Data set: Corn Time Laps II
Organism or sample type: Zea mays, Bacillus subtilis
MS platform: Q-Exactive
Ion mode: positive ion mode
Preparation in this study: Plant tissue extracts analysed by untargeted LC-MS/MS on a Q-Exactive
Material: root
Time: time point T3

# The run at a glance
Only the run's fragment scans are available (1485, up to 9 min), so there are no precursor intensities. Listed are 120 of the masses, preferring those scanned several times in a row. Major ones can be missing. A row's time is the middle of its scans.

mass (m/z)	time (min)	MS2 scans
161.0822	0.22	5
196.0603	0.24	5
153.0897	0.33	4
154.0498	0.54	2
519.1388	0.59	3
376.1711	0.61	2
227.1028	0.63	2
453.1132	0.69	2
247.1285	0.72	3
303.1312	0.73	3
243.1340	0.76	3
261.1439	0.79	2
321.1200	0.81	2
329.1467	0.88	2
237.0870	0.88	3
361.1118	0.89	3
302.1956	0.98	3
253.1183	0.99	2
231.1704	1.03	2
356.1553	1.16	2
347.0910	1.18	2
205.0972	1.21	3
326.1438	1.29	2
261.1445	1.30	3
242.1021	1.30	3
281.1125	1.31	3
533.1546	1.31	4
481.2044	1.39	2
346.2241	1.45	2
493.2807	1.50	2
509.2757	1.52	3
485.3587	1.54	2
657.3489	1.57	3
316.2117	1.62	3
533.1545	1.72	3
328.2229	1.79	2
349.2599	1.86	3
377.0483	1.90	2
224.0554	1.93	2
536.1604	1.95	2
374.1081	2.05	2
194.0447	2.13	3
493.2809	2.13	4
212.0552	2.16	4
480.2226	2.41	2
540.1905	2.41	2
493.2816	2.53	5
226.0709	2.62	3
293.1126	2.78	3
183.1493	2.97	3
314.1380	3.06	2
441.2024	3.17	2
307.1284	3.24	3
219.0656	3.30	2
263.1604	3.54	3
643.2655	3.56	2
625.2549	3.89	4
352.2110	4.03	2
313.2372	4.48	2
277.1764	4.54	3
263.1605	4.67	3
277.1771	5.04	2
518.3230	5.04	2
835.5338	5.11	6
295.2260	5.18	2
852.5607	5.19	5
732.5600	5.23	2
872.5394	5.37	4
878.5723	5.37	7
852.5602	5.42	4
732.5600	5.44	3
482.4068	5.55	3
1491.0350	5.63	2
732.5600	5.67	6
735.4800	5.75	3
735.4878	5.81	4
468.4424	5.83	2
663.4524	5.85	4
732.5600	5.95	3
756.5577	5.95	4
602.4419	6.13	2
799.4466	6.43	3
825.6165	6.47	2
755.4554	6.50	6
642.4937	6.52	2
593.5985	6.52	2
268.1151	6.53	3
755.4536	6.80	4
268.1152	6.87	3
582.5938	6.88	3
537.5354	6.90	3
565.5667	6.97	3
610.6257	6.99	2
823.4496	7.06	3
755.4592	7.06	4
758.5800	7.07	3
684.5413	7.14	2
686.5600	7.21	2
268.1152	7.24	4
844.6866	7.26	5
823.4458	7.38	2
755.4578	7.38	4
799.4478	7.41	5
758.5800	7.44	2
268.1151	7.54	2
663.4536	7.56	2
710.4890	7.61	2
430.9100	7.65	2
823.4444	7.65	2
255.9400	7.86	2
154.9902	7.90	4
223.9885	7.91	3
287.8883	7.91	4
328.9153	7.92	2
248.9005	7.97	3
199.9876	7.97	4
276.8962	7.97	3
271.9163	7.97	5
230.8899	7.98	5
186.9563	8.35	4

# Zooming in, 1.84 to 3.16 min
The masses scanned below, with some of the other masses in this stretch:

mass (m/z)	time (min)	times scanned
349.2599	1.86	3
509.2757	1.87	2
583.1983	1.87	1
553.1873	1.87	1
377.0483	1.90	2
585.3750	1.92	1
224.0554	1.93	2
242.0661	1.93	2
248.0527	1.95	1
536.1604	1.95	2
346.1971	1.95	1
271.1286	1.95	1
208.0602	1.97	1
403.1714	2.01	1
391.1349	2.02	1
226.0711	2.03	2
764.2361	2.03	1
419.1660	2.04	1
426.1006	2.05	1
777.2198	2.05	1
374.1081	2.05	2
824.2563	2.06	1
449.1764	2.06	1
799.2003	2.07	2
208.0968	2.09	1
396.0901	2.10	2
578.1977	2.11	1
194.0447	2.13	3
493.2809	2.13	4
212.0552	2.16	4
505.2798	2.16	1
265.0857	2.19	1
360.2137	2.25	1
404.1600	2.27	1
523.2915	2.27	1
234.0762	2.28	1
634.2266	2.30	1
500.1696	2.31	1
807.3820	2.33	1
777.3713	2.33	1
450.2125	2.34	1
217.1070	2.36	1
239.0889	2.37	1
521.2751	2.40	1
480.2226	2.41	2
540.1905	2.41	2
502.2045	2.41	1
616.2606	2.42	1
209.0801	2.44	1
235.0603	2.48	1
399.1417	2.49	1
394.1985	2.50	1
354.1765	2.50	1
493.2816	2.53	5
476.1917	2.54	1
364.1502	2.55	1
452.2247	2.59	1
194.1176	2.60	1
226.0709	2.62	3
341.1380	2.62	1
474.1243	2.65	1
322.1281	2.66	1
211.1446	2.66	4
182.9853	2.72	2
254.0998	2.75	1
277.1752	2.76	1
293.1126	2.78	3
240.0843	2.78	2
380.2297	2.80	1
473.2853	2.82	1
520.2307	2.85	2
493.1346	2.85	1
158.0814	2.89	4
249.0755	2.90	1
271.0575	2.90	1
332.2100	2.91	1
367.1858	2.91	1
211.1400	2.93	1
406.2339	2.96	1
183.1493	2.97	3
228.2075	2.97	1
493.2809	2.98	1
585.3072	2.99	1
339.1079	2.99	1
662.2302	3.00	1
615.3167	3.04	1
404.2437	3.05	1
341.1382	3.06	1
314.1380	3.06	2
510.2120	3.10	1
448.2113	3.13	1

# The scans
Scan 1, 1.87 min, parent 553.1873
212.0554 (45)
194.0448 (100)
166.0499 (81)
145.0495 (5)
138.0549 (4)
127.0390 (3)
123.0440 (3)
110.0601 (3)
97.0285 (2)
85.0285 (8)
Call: Tentatively DIBOA dihexose, COc1ccc2c(c1)OC(OC1OC(CO)C(O)C(OC3OC(CO)C(O)C(O)C3O)C1O)C(=O)N2O or a related isomer (C21H29NO15, [M+NH4]+). Estimated probability 0.53. Likely class: Benzoxazines.
Chance of each structure for C21H29NO15 [M+NH4]+:
  0.26 DIBOA dihexose, COc1ccc2c(c1)OC(OC1OC(CO)C(O)C(OC3OC(CO)C(O)C(O)C3O)C1O)C(=O)N2O
  0.13 COc1ccc2c(c1)OC(OC1OC(CO)C(O)C(O)C1O)C(=O)N2OC1OC(CO)C(O)C(O)C1O
  0.05 COc1ccc2c(c1)OC(OC1OC(COC3OC(CO)C(O)C(O)C3O)C(O)C(O)C1O)C(=O)N2O (in silico)
  0.03 COc1ccc2c(c1)OC(OC1OC(CO)C(OC3OC(CO)C(O)C(O)C3O)C(O)C1O)C(=O)N2O (in silico)
  0.03 DIMBOA + O-Hex-Hex, COc1ccc2c(c1)OC(OC1OC(CO)C(O)C(O)C1OC1OC(CO)C(O)C(O)C1O)C(=O)N2O (in silico)
  0.50 other
Annotated peaks:
  m/z 212.0554 C9H10NO5+
  m/z 194.0448 C9H8NO4+
  m/z 166.0499 C8H8NO3+
  m/z 145.0495 C6H9O4+
  m/z 85.0285 C4H5O2+

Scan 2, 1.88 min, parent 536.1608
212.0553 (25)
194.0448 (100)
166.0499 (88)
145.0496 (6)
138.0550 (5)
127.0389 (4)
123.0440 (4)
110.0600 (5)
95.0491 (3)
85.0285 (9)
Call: Elutes with scan 1, and together they fit one molecule, C21H29NO15, as [M+NH4]+ there and [M+H]+ here. So this ion is probably C21H30NO15+.
Annotated peaks:
  m/z 212.0553 C9H10NO5+
  m/z 194.0448 C9H8NO4+
  m/z 166.0499 C8H8NO3+
  m/z 145.0496 C6H9O4+
  m/z 138.0550 C7H8NO2+
  m/z 110.0600 C6H8NO+
  m/z 85.0285 C4H5O2+

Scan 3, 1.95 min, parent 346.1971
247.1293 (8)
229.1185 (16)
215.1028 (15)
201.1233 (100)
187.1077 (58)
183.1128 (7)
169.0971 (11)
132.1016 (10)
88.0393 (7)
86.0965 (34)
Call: C15H28N3O6+; most likely C15H27N3O6 as [M+H]+. No structure assigned. Estimated probability 0.99. Likely class: Polypeptides.
Chance of each structure for C15H27N3O6 [M+H]+:
  0.06 Val-Asp-Ile, CCC(C)C(NC(=O)C(CC(=O)O)NC(=O)C(N)C(C)C)C(=O)O
  0.04 Asp-Val-Ile, CCC(C)C(NC(=O)C(NC(=O)C(N)CC(=O)O)C(C)C)C(=O)O
  0.04 Leu-Asp-Val, CC(C)CC(N)C(=O)NC(CC(=O)O)C(=O)NC(C(=O)O)C(C)C
  0.03 Val-Asp-Leu, CC(C)CC(NC(=O)C(CC(=O)O)NC(=O)C(N)C(C)C)C(=O)O
  0.03 Asp-Val-Leu, CC(C)CC(NC(=O)C(NC(=O)C(N)CC(=O)O)C(C)C)C(=O)O
  0.80 other
Annotated peaks:
  m/z 247.1293 C10H19N2O5+ loss of C5H9NO
  m/z 229.1185 C10H17N2O4+
  m/z 215.1028 C9H15N2O4+
  m/z 201.1233 C9H17N2O3+
  m/z 187.1077 C8H15N2O3+
  m/z 183.1128 C9H15N2O2+
  m/z 169.0971 C8H13N2O2+
  m/z 132.1016 C6H14NO2+
  m/z 88.0393 C3H6NO2+
  m/z 86.0965 C5H12N+

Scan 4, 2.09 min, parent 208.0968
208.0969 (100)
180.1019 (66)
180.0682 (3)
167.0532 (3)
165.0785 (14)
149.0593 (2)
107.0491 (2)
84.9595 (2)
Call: Composition C11H14NO3+; not identified further. Estimated probability 0.99.
Annotated peaks:
  m/z 208.0969 C11H14NO3+ (precursor)
  m/z 180.1019 C10H14NO2+ loss of CO
  m/z 165.0785 C9H11NO2+•

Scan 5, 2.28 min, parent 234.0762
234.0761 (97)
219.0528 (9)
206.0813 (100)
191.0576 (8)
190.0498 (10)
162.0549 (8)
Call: Composition C12H12NO4+; not identified further. Estimated probability 0.99.
Annotated peaks:
  m/z 234.0761 C12H12NO4+ (precursor)
  m/z 206.0813 C11H12NO3+ loss of CO
  m/z 190.0498 C10H8NO3+ loss of C2H4O
  m/z 162.0549 C9H8NO2+ loss of C3H4O2

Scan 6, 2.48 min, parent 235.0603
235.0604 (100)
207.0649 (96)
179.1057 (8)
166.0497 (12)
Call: Composition C12H11O5+; not identified further. This scan alone may not settle the call. Estimated probability 0.97.
Annotated peaks:
  m/z 235.0604 C12H11O5+ (precursor)
  m/z 207.0649 C11H11O4+ loss of CO

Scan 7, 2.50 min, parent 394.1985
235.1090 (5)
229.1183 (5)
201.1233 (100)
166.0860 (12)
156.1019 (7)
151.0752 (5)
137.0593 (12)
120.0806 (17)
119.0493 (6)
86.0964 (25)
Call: Tentatively Asp-Ile-Phe, CCC(C)C(NC(=O)C(N)CC(=O)O)C(=O)NC(Cc1ccccc1)C(=O)O or a related isomer (C19H27N3O6, [M+H]+). Estimated probability 0.51. Likely class: Polypeptides.
Annotated peaks:
  m/z 229.1183 C10H17N2O4+
  m/z 201.1233 C9H17N2O3+
  m/z 166.0860 C9H12NO2+
  m/z 156.1019 C8H14NO2+
  m/z 151.0752 C9H11O2+
  m/z 137.0593 C8H9O2+
  m/z 120.0806 C8H10N+
  m/z 119.0493 C8H7O+
  m/z 86.0964 C5H12N+

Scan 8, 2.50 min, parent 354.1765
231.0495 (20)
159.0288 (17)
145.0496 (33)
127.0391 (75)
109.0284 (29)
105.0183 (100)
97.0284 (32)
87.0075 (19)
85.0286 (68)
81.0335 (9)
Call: C14H28NO9+; most likely C14H24O9 as [M+NH4]+. No structure assigned. Estimated probability 0.99. Likely class: Fatty Acyls.
Chance of each structure for C14H24O9 [M+NH4]+:
  0.07 CC(C)CCOC1OC(COC(=O)CC(=O)O)C(O)C(O)C1O (in silico)
  0.05 CCCCCOC1OC(COC(=O)CC(=O)O)C(O)C(O)C1O (in silico)
  0.88 other
Annotated peaks:
  m/z 159.0288 C6H7O5+
  m/z 145.0496 C6H9O4+
  m/z 127.0391 C6H7O3+
  m/z 109.0284 C6H5O2+
  m/z 105.0183 C3H5O4+
  m/z 97.0284 C5H5O2+
  m/z 87.0075 C3H3O3+
  m/z 85.0286 C4H5O2+
  m/z 81.0335 C5H5O+

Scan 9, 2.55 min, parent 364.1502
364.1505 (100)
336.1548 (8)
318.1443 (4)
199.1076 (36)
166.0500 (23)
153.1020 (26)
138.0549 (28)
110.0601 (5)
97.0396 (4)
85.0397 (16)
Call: Tentative composition C17H22N3O6+. Estimated probability 0.78.
Annotated peaks:
  m/z 364.1505 C17H22N3O6+ (precursor)
  m/z 336.1548 C16H22N3O5+ loss of CO
  m/z 318.1443 C16H20N3O4+ loss of CH2O2
  m/z 199.1076 C9H15N2O3+
  m/z 166.0500 C8H8NO3+
  m/z 153.1020 C8H13N2O+
  m/z 138.0549 C7H8NO2+
  m/z 110.0601 C6H8NO+
  m/z 97.0396 C4H5N2O+
  m/z 85.0397 C3H5N2O+

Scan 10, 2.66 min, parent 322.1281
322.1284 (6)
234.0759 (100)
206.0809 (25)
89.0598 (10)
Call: C16H20NO6+; most likely C16H19NO6 as [M+H]+. No structure assigned. Estimated probability 0.71.
Annotated peaks:
  m/z 322.1284 C16H20NO6+ (precursor)
  m/z 234.0759 C12H12NO4+ loss of C4H8O2
  m/z 206.0809 C11H12NO3+
  m/z 89.0598 C4H9O2+

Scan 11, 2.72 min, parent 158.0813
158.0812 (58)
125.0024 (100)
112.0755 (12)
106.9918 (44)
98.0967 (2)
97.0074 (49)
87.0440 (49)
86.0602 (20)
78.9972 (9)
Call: Tentative composition C7H12NO3+. Some main peaks are unassigned, so the spectrum may be mixed.

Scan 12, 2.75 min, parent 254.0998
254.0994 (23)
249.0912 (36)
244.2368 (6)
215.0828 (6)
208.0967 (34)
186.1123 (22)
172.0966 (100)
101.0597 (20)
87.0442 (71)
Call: [M+Na]+ of C10H17NO5; best candidate, uncertain: 2-[acetyl(2-acetyloxyethyl)amino]ethyl acetate, CC(=O)OCCN(CCOC(C)=O)C(C)=O. Estimated probability 0.61.
Chance of each structure for C10H17NO5 [M+Na]+:
  0.61 2-[acetyl(2-acetyloxyethyl)amino]ethyl acetate, CC(=O)OCCN(CCOC(C)=O)C(C)=O
  0.39 other
Annotated peaks:
  m/z 254.0994 C10H17NNaO5+ (precursor)
  m/z 186.1123 C9H16NO3+ loss of CHNaO2
  m/z 172.0966 C8H14NO3+ loss of C2H3NaO2
  m/z 101.0597 C5H9O2+
  m/z 87.0442 C4H7O2+

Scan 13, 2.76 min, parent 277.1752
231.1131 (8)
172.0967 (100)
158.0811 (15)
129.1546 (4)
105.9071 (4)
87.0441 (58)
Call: Tentative composition C12H25N2O5+. Estimated probability 0.90.
Annotated peaks:
  m/z 172.0967 C8H14NO3+
  m/z 158.0811 C7H12NO3+
  m/z 87.0441 C4H7O2+

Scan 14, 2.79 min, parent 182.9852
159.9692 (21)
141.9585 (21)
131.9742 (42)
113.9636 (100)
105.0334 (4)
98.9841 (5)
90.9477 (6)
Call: Reads as inorganic or metal-containing ion. Estimated probability 0.80.

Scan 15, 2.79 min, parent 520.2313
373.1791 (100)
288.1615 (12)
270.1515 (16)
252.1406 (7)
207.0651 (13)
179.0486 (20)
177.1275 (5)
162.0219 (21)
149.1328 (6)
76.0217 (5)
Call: C22H38N3O9S+; most likely C22H37N3O9S as [M+H]+. No structure assigned. Estimated probability 0.92. Likely class: Carboxylic acids and derivatives.
Annotated peaks:
  m/z 373.1791 C17H29N2O5S+
  m/z 288.1615 C14H26NO3S+
  m/z 270.1515 C14H24NO2S+
  m/z 252.1406 C14H22NOS+
  m/z 207.0651 C11H11O4+
  m/z 177.1275 C12H17O+
  m/z 162.0219 C5H8NO3S+
  m/z 149.1328 C11H17+
  m/z 76.0217 C2H6NS+

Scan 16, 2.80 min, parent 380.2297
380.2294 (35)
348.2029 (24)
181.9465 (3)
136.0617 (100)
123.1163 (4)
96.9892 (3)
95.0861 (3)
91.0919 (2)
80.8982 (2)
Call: Tentative composition C18H30N5O4+. Estimated probability 0.63.
Chance of each structure for C18H29N5O4 [M+H]+:
  0.42 2-(6-aminopurin-9-yl)-5-(octoxymethyl)oxolane-3,4-diol, CCCCCCCCOCC1OC(n2cnc3c(N)ncnc32)C(O)C1O
  0.05 CC(C)(C)OCC1OC(n2cnc3c(N)ncnc32)C(O)C1OC(C)(C)C
  0.04 CCCCCCCC1(n2cnc3c(N)ncnc32)OC(CO)C(O)C1OC
  0.49 other
Annotated peaks:
  m/z 380.2294 C18H30N5O4+ (precursor)
  m/z 348.2029 C17H26N5O3+ loss of CH4O
  m/z 136.0617 C5H6N5+

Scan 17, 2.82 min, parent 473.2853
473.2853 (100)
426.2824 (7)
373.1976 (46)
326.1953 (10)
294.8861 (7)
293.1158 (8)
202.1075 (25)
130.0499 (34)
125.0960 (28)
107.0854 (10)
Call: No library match. No confident formula. Fragments with one fitting formula: 130.0499 C5H8NO3+, 125.0960 C8H13O+, 107.0854 C8H11+.

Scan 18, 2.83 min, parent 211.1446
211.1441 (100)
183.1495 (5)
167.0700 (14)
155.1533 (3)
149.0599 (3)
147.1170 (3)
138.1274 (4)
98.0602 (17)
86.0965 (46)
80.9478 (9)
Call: Tentatively Cyclo(proline-leucine), CC(C)CC1NC(=O)C2CCCN2C1=O or a related isomer (C11H18N2O2, [M+H]+). Estimated probability 0.65. Likely class: Carboxylic acids and derivatives.
Chance of each structure for C11H18N2O2 [M+H]+:
  0.36 Cyclo(proline-leucine), CC(C)CC1NC(=O)C2CCCN2C1=O
  0.64 other
Annotated peaks:
  m/z 211.1441 C11H19N2O2+ (precursor)
  m/z 183.1495 C10H19N2O+ loss of CO
  m/z 155.1533 C9H19N2+ loss of C2O2
  m/z 138.1274 C9H16N+ loss of C2H3NO2
  m/z 98.0602 C5H8NO+
  m/z 86.0965 C5H12N+

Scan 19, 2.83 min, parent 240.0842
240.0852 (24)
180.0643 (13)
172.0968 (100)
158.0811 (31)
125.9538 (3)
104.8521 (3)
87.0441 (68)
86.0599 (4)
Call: Tentative composition C9H15NNaO5+. Another ion of the same compound would help confirm this. Estimated probability 0.75.
Annotated peaks:
  m/z 240.0852 C9H15NNaO5+ (precursor)
  m/z 172.0968 C8H14NO3+ loss of CHNaO2
  m/z 158.0811 C7H12NO3+ loss of C2H3NaO2
  m/z 87.0441 C4H7O2+
  m/z 86.0599 C4H8NO+

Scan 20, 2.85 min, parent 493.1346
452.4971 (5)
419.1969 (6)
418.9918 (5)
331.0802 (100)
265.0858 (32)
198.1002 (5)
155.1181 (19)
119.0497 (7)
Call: Tentative composition C23H25O12+. Another ion of the same compound would help confirm this. Estimated probability 0.53.
Annotated peaks:
  m/z 331.0802 C17H15O7+
  m/z 265.0858 C17H13O3+
  m/z 119.0497 C8H7O+

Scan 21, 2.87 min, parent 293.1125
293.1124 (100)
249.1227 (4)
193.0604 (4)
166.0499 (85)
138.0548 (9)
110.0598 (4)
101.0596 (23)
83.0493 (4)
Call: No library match. Ranked ion formulas (unconfirmed): C14H17N2O5+, score 0.80. The first would be C14H16N2O5 as [M+H]+. Under C14H17N2O5+: assigned product ions: 249.1227 C13H17N2O3+, 193.0604 C9H9N2O3+, 166.0499 C8H8NO3+, 138.0548 C7H8NO2+, 110.0598 C6H8NO+, 101.0596 C5H9O2+, 83.0493 C5H7O+.

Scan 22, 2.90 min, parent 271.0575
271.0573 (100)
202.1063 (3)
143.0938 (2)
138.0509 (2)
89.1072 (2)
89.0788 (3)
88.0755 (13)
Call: Composition C13H12NaO5+; not identified further. Another ion of the same compound would help confirm this.

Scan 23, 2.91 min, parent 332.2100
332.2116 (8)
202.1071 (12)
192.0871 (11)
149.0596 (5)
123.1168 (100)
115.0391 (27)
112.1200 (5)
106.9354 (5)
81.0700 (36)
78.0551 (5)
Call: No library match. No confident formula. Fragments with one fitting formula: 123.1168 C9H15+, 115.0391 C5H7O3+, 81.0700 C6H9+, 78.0551 C2H8NO2+.

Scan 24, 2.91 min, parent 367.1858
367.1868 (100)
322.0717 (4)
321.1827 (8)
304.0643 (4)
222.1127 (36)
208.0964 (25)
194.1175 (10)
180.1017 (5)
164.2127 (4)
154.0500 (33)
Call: C18H27N2O6+; most likely C18H26N2O6 as [M+H]+. No structure assigned. Estimated probability 0.86. Likely class: Carboxylic acids and derivatives.
Annotated peaks:
  m/z 367.1868 C18H27N2O6+ (precursor)
  m/z 222.1127 C12H16NO3+
  m/z 208.0964 C11H14NO3+
  m/z 194.1175 C11H16NO2+
  m/z 180.1017 C10H14NO2+
  m/z 154.0500 C7H8NO3+

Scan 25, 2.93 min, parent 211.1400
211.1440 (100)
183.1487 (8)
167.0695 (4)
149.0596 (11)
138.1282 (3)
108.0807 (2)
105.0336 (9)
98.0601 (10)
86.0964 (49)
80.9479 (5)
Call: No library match. Ranked ion formulas (unconfirmed): C6H19N4O4+, score 0.10. Fragments with one fitting formula: 138.1282 C9H16N+, 86.0964 C5H12N+. Possible markers: 86.0964 (leucine or isoleucine immonium).

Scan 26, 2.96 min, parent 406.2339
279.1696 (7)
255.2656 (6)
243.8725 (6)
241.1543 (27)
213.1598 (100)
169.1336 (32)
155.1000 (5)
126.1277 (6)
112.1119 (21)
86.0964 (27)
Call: C21H32N3O5+; most likely C21H31N3O5 as [M+H]+. No structure assigned. This scan alone may not settle the call. Estimated probability 0.90.
Annotated peaks:
  m/z 279.1696 C15H23N2O3+
  m/z 241.1543 C12H21N2O3+
  m/z 213.1598 C11H21N2O2+
  m/z 169.1336 C9H17N2O+
  m/z 126.1277 C8H16N+
  m/z 112.1119 C7H14N+
  m/z 86.0964 C5H12N+

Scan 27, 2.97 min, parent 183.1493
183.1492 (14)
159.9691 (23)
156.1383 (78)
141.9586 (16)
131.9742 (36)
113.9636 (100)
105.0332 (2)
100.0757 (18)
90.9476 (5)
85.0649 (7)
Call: Composition C10H19N2O+; not identified further. This scan alone may not settle the call. Some main peaks are unassigned, so the spectrum may be mixed.

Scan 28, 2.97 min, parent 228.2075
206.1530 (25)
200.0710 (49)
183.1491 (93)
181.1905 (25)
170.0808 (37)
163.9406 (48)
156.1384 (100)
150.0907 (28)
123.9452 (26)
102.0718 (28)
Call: Tentative composition C12H26N3O+. This scan alone may not settle the call.

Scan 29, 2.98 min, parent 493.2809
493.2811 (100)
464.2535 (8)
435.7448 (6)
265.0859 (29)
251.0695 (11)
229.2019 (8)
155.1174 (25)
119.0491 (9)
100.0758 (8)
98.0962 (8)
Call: Tentatively O=C1C2c3cc(ccc3OC2c2ccc(O)cc2)C2CC(O)=NCCCN1CCCCNCCCN2 or a related isomer (C28H36N4O4, [M+H]+). Estimated probability 0.51.
Chance of each structure for C28H36N4O4 [M+H]+:
  0.35 O=C1C2c3cc(ccc3OC2c2ccc(O)cc2)C2CC(O)=NCCCN1CCCCNCCCN2
  0.12 O=C1CC2NCCCNCCCCN(CCCN1)C(=O)C=Cc1ccc(O)c(c1)Oc1ccc2cc1
  0.11 O=C1CC2NCCCNCCCCN(CCCN1)C(=O)C1c3c(cccc32)OC1c1ccc(O)cc1
  0.06 O=C1CC2NCCCCNCCCN(CCCN1)C(=O)C1c3cc2ccc3OC1c1ccc(O)cc1
  0.36 other
Annotated peaks:
  m/z 493.2811 C28H37N4O4+ (precursor)
  m/z 464.2535 C27H34N3O4+ loss of CH3N
  m/z 265.0859 C17H13O3+
  m/z 251.0695 C16H11O3+
  m/z 229.2019 C11H25N4O+
  m/z 155.1174 C8H15N2O+
  m/z 119.0491 C8H7O+
  m/z 100.0758 C5H10NO+
  m/z 98.0962 C6H12N+

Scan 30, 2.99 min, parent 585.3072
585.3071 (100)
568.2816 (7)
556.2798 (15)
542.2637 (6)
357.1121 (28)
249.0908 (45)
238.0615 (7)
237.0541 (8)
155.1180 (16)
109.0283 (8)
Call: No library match. Ranked ion formulas (unconfirmed): C34H41N4O5+, score 0.55. The first would be C34H40N4O5 as [M+H]+. Under C34H41N4O5+: fragment formulas: 568.2816 C34H38N3O5+, 556.2798 C33H38N3O5+, 542.2637 C32H36N3O5+, 357.1121 C23H17O4+, 249.0908 C17H13O2+, 238.0615 C13H8N3O2+, 237.0541 C15H9O3+, 155.1180 C8H15N2O+, 109.0283 C6H5O2+. Losses from the precursor: NH3 to 568.2816.

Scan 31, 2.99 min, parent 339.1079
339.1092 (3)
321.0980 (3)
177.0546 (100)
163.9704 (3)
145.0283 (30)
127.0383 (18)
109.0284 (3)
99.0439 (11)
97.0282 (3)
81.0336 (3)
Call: Tentatively HY-N2723, COc1cc(C=CC(=O)OCC2OC(O)C(O)C(O)C2O)ccc1O or a related isomer (C16H20O9, [M+H-H2O]+). Estimated probability 0.51. Likely class: Cinnamic acids and derivatives.
Chance of each structure for C16H20O9 [M+H-H2O]+:
  0.19 HY-N2723, COc1cc(C=CC(=O)OCC2OC(O)C(O)C(O)C2O)ccc1O
  0.14 Feruloyl Hexoside, COc1cc(C=CC(=O)OC2OC(CO)C(O)C(O)C2O)ccc1O
  0.67 other
Annotated peaks:
  m/z 339.1092 C16H19O8+ (precursor)
  m/z 177.0546 C10H9O3+
  m/z 145.0283 C9H5O2+
  m/z 127.0383 C6H7O3+
  m/z 99.0439 C5H7O2+

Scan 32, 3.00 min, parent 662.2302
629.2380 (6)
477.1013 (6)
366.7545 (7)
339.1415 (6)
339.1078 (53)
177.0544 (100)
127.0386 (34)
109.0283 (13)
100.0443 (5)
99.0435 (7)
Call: Tentatively COc1cc(C=CC(=O)OC2C(O)C(CO)OC2(COC(C)=O)OC2OC(COC(C)=O)C(O)C(O)C2OC(C)=O)ccc1O or a related isomer (C28H36O17, [M+NH4]+). Estimated probability 0.52. Likely class: Carboxylic acids and derivatives.
Annotated peaks:
  m/z 339.1078 C16H19O8+
  m/z 177.0544 C10H9O3+
  m/z 127.0386 C6H7O3+
  m/z 109.0283 C6H5O2+
  m/z 99.0435 C5H7O2+

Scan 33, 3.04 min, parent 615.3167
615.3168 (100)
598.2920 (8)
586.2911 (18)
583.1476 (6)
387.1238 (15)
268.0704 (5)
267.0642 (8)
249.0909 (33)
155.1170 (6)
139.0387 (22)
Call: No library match. Ranked ion formulas (unconfirmed): C35H43N4O6+, score 0.23. Losses from the precursor: NH3 to 598.2920.

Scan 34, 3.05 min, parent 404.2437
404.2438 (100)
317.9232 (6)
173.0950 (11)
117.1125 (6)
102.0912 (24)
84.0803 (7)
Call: C23H34NO5+; most likely C23H33NO5 as [M+H]+. No structure assigned. Estimated probability 0.89. Likely class: Benzene and substituted derivatives. This scan alone may not settle the call.
Chance of each structure for C23H33NO5 [M+H]+:
  0.09 CN(C)CC(O)COc1ccc(C(C)(C)c2ccc(OCC(O)CO)cc2)cc1 (in silico)
  0.08 CCNCC(O)COc1ccc(C(C)(C)c2ccc(OCC(O)CO)cc2)cc1 (in silico)
  0.83 other
Annotated peaks:
  m/z 404.2438 C23H34NO5+ (precursor)
  m/z 102.0912 C5H12NO+
  m/z 84.0803 C5H10N+

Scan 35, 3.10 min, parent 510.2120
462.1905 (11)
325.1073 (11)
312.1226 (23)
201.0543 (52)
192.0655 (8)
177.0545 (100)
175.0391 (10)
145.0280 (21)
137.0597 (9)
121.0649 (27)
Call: Likely Erythro-canabisine H, COc1cc(C(O)C(CO)Oc2ccc(C=CC(=O)NCCc3ccc(O)cc3)cc2OC)ccc1O (C28H31NO8, [M+H]+). Estimated probability 0.75. Likely class: Lignan glycosides.
Chance of each structure for C28H31NO8 [M+H]+:
  0.75 Erythro-canabisine H, COc1cc(C(O)C(CO)Oc2ccc(C=CC(=O)NCCc3ccc(O)cc3)cc2OC)ccc1O
  0.25 other
Annotated peaks:
  m/z 462.1905 C27H28NO6+ loss of CH4O2
  m/z 325.1073 C19H17O5+
  m/z 312.1226 C18H18NO4+ from *Oc1ccc(C=CC(=O)NCCc2ccc(O)cc2)cc1OC
  m/z 201.0543 C12H9O3+
  m/z 192.0655 C10H10NO3+
  m/z 177.0545 C10H9O3+ feruloyl acylium
  m/z 175.0391 C10H7O3+
  m/z 145.0280 C9H5O2+
  m/z 137.0597 C8H9O2+
  m/z 121.0649 C8H9O+ from *CCc1ccc(O)cc1

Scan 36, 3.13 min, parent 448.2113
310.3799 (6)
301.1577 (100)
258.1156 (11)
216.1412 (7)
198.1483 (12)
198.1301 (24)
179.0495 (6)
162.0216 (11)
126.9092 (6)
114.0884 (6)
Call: C19H34N3O7S+; most likely C19H33N3O7S as [M+H]+. No structure assigned. Estimated probability 0.90. Likely class: Carboxylic acids and derivatives.
Chance of each structure for C19H33N3O7S [M+H]+:
  0.42 CCCCCCC(CC=O)SCC(NC(=O)CCC(N)C(=O)O)C(=O)NCC(=O)O
  0.04 CCCCCCCC(C=O)SCC(NC(=O)CCC(N)C(=O)O)C(=O)NCC(=O)O (in silico)
  0.54 other
Annotated peaks:
  m/z 301.1577 C14H25N2O3S+
  m/z 258.1156 C12H20NO3S+
  m/z 216.1412 C11H22NOS+
  m/z 198.1483 C11H20NO2+
  m/z 198.1301 C11H20NS+
  m/z 179.0495 C13H7O+
  m/z 162.0216 C5H8NO3S+

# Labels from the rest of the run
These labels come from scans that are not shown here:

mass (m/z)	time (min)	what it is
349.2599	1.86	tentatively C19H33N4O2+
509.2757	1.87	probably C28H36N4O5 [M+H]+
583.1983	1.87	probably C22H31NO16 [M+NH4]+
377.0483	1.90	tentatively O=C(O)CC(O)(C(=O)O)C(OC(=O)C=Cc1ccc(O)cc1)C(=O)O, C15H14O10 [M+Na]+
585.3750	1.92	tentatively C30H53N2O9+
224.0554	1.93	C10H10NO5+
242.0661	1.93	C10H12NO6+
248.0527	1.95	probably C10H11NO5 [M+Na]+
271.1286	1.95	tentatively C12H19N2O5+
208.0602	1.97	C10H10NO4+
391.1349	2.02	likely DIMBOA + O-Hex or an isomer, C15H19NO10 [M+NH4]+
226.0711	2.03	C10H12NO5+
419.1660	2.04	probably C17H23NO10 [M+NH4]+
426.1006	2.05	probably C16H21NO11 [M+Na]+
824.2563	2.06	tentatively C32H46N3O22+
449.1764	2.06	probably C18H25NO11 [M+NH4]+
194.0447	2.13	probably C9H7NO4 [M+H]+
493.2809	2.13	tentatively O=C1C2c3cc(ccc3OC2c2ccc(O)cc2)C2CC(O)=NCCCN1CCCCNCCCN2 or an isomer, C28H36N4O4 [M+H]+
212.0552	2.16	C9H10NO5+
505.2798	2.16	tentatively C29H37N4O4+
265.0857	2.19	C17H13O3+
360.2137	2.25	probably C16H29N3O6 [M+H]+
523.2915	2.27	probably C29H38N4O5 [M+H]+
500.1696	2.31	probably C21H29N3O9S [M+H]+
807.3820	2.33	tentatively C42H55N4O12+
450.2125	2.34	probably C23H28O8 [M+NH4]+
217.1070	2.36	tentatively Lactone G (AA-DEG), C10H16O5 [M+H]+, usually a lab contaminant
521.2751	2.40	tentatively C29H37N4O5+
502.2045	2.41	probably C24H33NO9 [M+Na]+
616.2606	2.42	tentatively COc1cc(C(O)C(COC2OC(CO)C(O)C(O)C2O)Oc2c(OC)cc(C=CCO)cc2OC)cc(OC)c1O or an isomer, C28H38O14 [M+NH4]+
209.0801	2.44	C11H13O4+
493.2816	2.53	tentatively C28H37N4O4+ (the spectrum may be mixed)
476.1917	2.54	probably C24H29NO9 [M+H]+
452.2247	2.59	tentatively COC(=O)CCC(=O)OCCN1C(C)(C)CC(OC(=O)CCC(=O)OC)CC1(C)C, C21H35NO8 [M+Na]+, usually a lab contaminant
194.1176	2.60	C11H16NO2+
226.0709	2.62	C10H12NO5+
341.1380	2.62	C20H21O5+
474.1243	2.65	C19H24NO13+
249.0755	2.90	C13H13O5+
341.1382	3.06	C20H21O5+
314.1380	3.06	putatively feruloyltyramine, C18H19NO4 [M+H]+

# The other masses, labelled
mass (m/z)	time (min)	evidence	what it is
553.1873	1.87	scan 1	tentatively DIBOA dihexose or an isomer, C21H29NO15 [M+NH4]+
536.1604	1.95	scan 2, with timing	probably [M+H]+ of the molecule that gives 553.1873 (tentatively DIBOA dihexose or an isomer)
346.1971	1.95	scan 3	probably C15H27N3O6 [M+H]+
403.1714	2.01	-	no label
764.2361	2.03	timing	probably [2M+NH4]+ of the molecule that gives 391.1349 (likely DIMBOA + O-Hex or an isomer)
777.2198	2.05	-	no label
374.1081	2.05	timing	probably [M+H]+ of the molecule that gives 391.1349 (likely DIMBOA + O-Hex or an isomer)
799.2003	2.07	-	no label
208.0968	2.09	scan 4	C11H14NO3+
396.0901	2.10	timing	probably [M+Na]+ of the molecule that gives 391.1349 (likely DIMBOA + O-Hex or an isomer)
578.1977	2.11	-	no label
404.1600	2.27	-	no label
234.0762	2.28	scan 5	C12H12NO4+
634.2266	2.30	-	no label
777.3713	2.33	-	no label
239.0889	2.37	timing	probably [M+Na]+ of the molecule that gives 217.1070 (tentatively Lactone G (AA-DEG)), usually a lab contaminant
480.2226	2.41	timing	probably [M+H]+ of the molecule that gives 502.2045 (C24H33NO9)
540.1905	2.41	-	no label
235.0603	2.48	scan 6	probably C12H11O5+
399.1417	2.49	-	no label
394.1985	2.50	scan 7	tentatively Asp-Ile-Phe or an isomer, C19H27N3O6 [M+H]+
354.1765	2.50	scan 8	probably C14H24O9 [M+NH4]+
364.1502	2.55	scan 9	tentatively C17H22N3O6+
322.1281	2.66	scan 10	probably C16H19NO6 [M+H]+
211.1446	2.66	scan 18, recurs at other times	tentatively Cyclo(proline-leucine) or an isomer, C11H18N2O2 [M+H]+ (perhaps background, or a peak's tail)
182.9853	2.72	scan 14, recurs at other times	probably an inorganic or metal-containing ion (perhaps background, or a peak's tail)
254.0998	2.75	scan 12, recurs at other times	tentatively 2-[acetyl(2-acetyloxyethyl)amino]ethyl acetate, C10H17NO5 [M+Na]+, usually a lab contaminant (perhaps background, or a peak's tail)
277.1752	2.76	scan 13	tentatively C12H25N2O5+
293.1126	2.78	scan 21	no label
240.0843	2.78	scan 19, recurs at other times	tentatively C9H15NNaO5+ (perhaps background, or a peak's tail)
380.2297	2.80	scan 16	tentatively C18H30N5O4+
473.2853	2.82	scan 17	no label
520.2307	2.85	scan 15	probably C22H37N3O9S [M+H]+
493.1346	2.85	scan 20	tentatively C23H25O12+
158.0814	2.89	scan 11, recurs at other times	tentatively C7H12NO3+ (the spectrum may be mixed) (perhaps background, or a peak's tail)
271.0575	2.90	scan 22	probably C13H12NaO5+
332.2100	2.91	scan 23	no label
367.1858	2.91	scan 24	probably C18H26N2O6 [M+H]+
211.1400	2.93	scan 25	no label
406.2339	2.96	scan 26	probably C21H31N3O5 [M+H]+
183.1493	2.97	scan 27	probably C10H19N2O+ (the spectrum may be mixed)
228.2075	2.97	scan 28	tentatively C12H26N3O+
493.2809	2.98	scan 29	tentatively O=C1C2c3cc(ccc3OC2c2ccc(O)cc2)C2CC(O)=NCCCN1CCCCNCCCN2 or an isomer, C28H36N4O4 [M+H]+
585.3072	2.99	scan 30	no label
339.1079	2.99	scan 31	tentatively HY-N2723 or an isomer, C16H20O9 [M+H-H2O]+
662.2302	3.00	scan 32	tentatively COc1cc(C=CC(=O)OC2C(O)C(CO)OC2(COC(C)=O)OC2OC(COC(C)=O)C(O)C(O)C2OC(C)=O)ccc1O or an isomer, C28H36O17 [M+NH4]+
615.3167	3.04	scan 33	no label
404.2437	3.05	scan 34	probably C23H33NO5 [M+H]+
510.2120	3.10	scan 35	likely Erythro-canabisine H, C28H31NO8 [M+H]+
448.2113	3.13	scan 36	probably C19H33N3O7S [M+H]+

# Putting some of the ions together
- At 1.87 min, 2 masses probably come from one molecule, tentatively DIBOA dihexose or an isomer (C21H29NO15): 553.1873 [M+NH4]+ and 536.1604 [M+H]+.
- At 2.02 min, 4 masses probably come from one molecule, likely DIMBOA + O-Hex or an isomer (C15H19NO10): 391.1349 [M+NH4]+, 374.1081 [M+H]+, 396.0901 [M+Na]+ and 764.2361 [2M+NH4]+.
- At 2.36 min, 2 masses probably come from one molecule, tentatively Lactone G (AA-DEG) (C10H16O5), usually a lab contaminant: 217.1070 [M+H]+ and 239.0889 [M+Na]+.
- At 2.41 min, 2 masses probably come from one molecule, C24H33NO9: 502.2045 [M+Na]+ and 480.2226 [M+H]+.